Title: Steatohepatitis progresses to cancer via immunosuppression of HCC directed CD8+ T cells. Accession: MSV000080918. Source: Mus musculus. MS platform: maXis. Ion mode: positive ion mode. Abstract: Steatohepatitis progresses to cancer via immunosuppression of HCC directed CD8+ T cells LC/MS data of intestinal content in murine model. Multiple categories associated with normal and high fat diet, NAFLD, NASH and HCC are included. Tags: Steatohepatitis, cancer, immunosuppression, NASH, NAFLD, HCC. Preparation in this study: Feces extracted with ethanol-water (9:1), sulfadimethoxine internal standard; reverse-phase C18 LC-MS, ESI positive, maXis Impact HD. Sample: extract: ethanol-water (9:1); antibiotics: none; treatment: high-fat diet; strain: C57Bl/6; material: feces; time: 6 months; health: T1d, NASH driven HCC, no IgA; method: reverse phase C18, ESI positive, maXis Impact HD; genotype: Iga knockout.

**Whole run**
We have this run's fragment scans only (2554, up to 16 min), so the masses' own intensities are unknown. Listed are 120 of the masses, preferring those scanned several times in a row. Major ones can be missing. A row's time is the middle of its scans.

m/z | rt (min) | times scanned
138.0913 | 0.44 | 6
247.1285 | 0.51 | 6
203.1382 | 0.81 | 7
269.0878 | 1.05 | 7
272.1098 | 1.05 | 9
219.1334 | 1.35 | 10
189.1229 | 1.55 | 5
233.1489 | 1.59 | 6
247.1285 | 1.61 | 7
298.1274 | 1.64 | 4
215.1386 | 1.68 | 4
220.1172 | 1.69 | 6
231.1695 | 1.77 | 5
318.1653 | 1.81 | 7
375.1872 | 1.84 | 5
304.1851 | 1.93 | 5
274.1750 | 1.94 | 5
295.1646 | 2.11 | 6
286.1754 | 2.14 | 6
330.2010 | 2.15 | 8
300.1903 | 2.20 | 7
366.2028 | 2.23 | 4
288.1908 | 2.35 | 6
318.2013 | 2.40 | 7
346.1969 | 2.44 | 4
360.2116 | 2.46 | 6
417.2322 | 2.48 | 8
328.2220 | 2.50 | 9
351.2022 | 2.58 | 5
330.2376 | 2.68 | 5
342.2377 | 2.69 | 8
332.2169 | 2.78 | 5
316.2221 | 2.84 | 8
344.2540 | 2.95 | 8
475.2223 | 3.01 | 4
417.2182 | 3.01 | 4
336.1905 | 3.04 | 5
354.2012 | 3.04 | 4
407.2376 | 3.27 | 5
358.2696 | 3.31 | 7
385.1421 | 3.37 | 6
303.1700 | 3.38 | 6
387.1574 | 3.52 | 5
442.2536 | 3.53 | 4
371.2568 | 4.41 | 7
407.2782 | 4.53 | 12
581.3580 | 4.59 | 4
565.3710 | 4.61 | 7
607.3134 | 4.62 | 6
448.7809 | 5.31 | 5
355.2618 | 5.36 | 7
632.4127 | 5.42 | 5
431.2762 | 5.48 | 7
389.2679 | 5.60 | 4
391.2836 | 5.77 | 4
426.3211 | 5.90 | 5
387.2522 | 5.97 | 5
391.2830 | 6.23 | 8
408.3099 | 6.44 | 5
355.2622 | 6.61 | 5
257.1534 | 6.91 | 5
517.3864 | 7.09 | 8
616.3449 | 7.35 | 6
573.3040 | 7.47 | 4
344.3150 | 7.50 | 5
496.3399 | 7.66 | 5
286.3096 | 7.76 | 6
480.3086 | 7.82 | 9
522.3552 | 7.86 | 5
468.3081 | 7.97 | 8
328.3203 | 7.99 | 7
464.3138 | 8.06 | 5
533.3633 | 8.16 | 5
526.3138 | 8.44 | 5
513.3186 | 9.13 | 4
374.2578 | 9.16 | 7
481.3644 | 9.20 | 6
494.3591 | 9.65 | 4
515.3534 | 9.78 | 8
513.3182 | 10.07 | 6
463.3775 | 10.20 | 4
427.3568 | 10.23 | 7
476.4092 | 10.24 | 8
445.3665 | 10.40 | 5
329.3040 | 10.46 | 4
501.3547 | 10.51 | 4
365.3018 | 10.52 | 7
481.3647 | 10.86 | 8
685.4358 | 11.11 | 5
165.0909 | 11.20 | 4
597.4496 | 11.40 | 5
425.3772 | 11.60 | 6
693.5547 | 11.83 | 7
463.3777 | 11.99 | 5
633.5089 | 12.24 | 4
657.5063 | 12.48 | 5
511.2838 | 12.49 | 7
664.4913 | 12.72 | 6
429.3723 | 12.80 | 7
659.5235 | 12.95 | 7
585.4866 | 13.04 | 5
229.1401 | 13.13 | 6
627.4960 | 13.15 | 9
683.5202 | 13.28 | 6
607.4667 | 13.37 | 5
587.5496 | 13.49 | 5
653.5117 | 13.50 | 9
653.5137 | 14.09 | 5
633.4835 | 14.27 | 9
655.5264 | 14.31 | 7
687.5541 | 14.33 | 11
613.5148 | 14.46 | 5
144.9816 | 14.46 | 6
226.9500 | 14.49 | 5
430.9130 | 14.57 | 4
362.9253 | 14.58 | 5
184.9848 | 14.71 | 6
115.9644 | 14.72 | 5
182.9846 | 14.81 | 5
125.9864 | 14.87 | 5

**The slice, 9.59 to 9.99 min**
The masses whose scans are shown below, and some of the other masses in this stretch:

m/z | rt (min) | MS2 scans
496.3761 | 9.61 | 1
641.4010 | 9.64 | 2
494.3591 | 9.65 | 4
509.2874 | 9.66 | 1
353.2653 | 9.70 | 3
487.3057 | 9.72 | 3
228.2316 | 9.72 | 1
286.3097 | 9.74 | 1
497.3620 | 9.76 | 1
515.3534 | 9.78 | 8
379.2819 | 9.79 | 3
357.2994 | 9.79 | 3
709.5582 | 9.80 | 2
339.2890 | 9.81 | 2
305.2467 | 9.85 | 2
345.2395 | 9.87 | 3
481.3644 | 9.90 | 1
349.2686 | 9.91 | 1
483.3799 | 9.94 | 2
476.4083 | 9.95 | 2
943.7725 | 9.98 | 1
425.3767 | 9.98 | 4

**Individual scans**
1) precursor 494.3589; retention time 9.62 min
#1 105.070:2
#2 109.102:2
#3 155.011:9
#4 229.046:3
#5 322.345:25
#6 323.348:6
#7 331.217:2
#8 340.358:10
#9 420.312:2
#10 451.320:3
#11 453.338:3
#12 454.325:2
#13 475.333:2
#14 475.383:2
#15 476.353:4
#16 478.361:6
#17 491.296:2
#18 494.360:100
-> Probably LPE O-20:1, C25H52NO6P, as [M+H]+.
Annotated peaks:
  105.070: C8H9+
  155.011: C3H8O5P+
  322.345: C22H44N+
  340.358: C22H46NO+
  451.320: C23H48O6P+ loss of C2H5N
  494.360: C25H53NO6P+ precursor

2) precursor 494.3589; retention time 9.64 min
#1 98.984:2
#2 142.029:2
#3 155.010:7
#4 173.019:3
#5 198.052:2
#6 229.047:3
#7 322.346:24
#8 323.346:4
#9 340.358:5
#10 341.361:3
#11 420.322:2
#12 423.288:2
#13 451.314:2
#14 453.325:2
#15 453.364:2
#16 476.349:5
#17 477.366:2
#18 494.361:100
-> Probably LPE O-20:1, C25H52NO6P, as [M+H]+.
Annotated peaks:
  98.984: H4O4P+
  155.010: C3H8O5P+
  198.052: C5H13NO5P+
  322.346: C22H44N+
  340.358: C22H46NO+
  420.322: C22H47NO4P+ loss of C3H6O2
  423.288: C21H44O6P+ loss of C4H9N
  476.349: C25H51NO5P+ loss of H2O
  494.361: C25H53NO6P+ precursor

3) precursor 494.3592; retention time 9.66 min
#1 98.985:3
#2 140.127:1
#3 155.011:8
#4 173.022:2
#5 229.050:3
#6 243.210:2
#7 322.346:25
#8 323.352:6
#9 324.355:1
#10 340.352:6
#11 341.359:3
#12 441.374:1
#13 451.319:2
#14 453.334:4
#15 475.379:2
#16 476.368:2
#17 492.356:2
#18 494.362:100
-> Composition C25H53NO6P+; not identified further. Likely class: Glycerophospholipids.
Annotated peaks:
  98.985: H4O4P+
  155.011: C3H8O5P+
  173.022: C3H10O6P+
  243.210: C18H27+
  322.346: C22H44N+
  451.319: C23H48O6P+ loss of C2H5N
  453.334: C23H50O6P+ loss of C2H3N

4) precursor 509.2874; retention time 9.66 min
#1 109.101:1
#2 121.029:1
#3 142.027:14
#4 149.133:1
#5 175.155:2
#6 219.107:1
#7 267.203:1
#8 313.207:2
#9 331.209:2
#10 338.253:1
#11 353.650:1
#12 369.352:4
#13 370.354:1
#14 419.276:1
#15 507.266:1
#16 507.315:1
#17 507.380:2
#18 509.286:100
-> Best ion formula, uncertain: C29H42NaO6+. Another ion of the same compound would help confirm this.
Annotated peaks:
  109.101: C8H13+
  121.029: C7H5O2+
  142.027: C6H6O4+•
  149.133: C11H17+
  331.209: C15H32NaO6+
  509.286: C29H42NaO6+ precursor

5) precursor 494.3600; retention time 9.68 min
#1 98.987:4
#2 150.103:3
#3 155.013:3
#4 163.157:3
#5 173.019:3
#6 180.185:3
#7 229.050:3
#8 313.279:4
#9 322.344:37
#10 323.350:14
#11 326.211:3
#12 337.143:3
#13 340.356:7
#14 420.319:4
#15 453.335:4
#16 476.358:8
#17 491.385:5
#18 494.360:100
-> Composition C25H53NO6P+; not identified further.

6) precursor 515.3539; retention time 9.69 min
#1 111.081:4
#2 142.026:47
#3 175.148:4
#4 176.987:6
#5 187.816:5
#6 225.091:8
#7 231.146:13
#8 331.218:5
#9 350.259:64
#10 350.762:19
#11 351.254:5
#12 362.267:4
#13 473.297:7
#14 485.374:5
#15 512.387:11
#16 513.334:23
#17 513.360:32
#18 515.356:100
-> Low-mass fragments fit 111.081 C7H11O+.

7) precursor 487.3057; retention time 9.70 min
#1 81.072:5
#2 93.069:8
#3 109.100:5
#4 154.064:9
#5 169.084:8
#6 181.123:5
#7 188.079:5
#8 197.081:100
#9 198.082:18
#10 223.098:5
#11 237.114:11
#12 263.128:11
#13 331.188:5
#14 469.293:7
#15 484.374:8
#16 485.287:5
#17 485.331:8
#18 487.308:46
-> Best ion formula, uncertain: C29H43O6+.
Annotated peaks:
  93.069: C7H9+
  181.123: C11H17O2+
  197.081: C10H13O4+
  223.098: C12H15O4+
  237.114: C13H17O4+
  263.128: C15H19O4+
  469.293: C29H41O5+ loss of H2O
  487.308: C29H43O6+ precursor

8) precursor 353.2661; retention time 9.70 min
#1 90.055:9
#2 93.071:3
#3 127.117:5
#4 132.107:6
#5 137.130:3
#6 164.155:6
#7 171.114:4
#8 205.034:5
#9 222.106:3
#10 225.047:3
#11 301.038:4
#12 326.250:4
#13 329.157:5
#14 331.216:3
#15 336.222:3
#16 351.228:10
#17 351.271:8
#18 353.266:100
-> Composition C19H38NaO4+; not identified further. Another ion of the same compound would help confirm this.

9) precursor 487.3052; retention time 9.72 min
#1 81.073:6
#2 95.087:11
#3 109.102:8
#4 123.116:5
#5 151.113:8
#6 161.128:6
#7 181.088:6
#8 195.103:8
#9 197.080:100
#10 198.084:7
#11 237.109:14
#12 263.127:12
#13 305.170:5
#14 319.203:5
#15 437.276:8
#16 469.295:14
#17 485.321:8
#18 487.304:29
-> Composition C29H43O6+; not identified further.
Annotated peaks:
  109.102: C8H13+
  123.116: C9H15+
  195.103: C11H15O3+
  197.080: C10H13O4+
  263.127: C15H19O4+
  469.295: C29H41O5+ loss of H2O
  487.304: C29H43O6+ precursor

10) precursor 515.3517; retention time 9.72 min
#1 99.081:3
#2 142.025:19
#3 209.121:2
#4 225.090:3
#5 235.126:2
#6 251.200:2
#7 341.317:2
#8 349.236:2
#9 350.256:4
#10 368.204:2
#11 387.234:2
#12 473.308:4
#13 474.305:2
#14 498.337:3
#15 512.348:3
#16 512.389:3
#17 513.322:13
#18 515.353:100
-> Losses from the precursor: C3H6 to 473.308. Low-mass fragments fit 99.081 C6H11O+.

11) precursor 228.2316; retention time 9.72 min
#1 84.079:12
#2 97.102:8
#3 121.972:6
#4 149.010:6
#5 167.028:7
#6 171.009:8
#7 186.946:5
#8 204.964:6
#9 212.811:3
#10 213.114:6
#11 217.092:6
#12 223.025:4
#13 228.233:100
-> Best ion formula, uncertain: C14H30NO+.

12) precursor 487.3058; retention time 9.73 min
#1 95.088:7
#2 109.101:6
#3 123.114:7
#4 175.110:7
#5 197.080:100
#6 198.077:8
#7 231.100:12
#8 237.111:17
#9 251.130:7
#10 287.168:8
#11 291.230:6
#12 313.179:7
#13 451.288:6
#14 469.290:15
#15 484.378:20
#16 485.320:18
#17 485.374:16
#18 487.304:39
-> Best ion formula, uncertain: C29H43O6+.
Structure candidates for C29H42O6 [M+H]+, most likely first:
  Kendomycin, CC1=CC(C)CCC2OC(C3=C(O)C(=O)C(C)=C4OC(O)(C=C43)C(C)CC(C)C1)C(C)C(O)C2C (14%)
  something else (86%)
Annotated peaks:
  109.101: C8H13+
  197.080: C10H13O4+
  237.111: C13H17O4+
  291.230: C19H31O2+
  313.179: C20H25O3+
  487.304: C29H43O6+ precursor

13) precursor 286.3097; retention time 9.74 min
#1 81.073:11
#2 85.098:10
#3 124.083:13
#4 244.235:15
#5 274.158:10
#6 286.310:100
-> Best ion formula, uncertain: C18H40NO+. A better scan would help confirm this.

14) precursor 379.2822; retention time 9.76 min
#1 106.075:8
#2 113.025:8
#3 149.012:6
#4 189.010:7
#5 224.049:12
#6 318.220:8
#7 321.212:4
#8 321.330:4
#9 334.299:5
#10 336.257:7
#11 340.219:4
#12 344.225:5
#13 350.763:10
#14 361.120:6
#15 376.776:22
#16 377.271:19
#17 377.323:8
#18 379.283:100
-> Best ion formula, uncertain: C21H40NaO4+. A better scan would help confirm this.

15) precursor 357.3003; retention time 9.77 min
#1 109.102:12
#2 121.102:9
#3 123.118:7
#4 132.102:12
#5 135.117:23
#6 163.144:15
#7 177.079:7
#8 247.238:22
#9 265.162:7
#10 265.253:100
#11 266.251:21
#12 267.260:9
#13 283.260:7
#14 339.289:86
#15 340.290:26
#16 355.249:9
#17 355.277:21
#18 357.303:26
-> Composition C21H41O4+; not identified further. A better scan would help confirm this.
Annotated peaks:
  109.102: C8H13+
  121.102: C9H13+
  123.118: C9H15+
  135.117: C10H15+
  265.253: C18H33O+ loss of C3H8O3
  339.289: C21H39O3+ loss of H2O
  357.303: C21H41O4+ precursor

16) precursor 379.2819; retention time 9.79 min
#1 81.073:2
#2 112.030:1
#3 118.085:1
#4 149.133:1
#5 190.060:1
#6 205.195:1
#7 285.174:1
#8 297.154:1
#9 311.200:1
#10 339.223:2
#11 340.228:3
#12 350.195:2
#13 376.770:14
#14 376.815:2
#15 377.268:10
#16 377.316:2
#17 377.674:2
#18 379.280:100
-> Best ion formula, uncertain: C21H40NaO4+. A better scan would help confirm this.

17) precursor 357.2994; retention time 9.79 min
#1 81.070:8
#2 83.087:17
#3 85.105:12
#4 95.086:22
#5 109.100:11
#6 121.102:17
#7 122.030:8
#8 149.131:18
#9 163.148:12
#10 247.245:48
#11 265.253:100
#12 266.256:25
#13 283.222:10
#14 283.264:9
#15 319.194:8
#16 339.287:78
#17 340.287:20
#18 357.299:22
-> Composition C21H41O4+; not identified further. A better scan would help confirm this.

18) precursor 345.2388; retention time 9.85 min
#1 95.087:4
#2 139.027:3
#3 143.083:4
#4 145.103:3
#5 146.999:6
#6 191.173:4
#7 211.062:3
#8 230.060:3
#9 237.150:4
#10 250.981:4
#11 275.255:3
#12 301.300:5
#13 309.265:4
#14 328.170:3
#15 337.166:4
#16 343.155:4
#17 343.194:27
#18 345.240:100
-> Composition C20H34NaO3+; not identified further. Another ion of the same compound would help confirm this.

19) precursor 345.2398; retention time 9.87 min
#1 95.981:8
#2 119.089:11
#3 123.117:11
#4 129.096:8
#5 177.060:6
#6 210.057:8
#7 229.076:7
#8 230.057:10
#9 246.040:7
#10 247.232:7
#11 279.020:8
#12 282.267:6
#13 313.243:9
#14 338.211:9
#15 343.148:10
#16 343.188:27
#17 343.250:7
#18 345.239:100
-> Low-mass fragments fit 123.117 C9H15+.

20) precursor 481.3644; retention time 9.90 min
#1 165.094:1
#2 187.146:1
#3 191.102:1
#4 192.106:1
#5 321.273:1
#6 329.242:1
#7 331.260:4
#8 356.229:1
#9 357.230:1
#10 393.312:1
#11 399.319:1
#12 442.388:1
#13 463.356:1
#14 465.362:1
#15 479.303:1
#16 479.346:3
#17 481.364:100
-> Composition C30H50NaO3+; not identified further. Another ion of the same compound would help confirm this.

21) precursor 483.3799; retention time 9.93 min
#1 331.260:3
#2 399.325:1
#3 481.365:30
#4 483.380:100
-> Best ion formula, uncertain: C30H52NaO3+.

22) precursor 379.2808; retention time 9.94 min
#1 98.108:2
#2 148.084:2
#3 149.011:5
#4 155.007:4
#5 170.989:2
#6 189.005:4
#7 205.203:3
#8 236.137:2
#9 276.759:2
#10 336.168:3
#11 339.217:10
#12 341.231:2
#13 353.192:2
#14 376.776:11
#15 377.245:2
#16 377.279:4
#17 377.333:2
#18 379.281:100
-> Best ion formula, uncertain: C21H40NaO4+. Another ion of the same compound would help confirm this.

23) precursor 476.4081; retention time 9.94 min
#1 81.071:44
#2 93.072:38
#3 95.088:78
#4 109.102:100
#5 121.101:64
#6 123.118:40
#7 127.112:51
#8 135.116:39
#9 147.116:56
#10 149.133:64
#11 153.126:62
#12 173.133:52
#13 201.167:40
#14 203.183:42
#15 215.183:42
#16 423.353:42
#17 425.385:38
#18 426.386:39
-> Composition C30H54NO3+; not identified further.
Annotated peaks:
  81.071: C6H9+
  109.102: C8H13+
  121.101: C9H13+
  127.112: C8H15O+
  135.116: C10H15+
  147.116: C11H15+
  149.133: C11H17+
  153.126: C10H17O+
  173.133: C13H17+

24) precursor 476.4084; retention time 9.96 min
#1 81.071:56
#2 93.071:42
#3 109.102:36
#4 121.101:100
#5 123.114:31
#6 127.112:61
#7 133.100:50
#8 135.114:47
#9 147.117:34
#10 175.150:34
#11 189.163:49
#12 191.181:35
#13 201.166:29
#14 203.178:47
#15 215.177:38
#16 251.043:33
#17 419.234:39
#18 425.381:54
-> Composition C30H54NO3+; not identified further.

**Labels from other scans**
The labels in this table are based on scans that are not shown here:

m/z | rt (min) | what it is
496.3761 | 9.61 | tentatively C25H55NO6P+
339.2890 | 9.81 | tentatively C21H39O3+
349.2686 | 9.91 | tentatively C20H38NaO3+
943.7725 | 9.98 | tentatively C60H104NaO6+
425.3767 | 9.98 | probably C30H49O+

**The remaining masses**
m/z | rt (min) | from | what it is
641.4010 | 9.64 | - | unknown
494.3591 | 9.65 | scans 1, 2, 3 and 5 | likely LPE O-20:1, C25H52NO6P [M+H]+
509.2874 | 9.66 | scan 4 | tentatively C29H42NaO6+
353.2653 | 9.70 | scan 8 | probably C19H38NaO4+
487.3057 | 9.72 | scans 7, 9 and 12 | tentatively C29H43O6+
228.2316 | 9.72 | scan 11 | tentatively C14H30NO+
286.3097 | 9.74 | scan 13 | tentatively C18H40NO+
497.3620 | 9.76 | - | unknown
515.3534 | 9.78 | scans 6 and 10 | unknown
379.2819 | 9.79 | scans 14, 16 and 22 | tentatively C21H40NaO4+
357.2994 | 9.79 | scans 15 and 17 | probably C21H41O4+
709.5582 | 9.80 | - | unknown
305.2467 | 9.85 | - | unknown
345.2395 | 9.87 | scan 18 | probably C20H34NaO3+
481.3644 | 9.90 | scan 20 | probably C30H50NaO3+
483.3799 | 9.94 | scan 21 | tentatively C30H52NaO3+
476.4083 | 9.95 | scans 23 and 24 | C30H54NO3+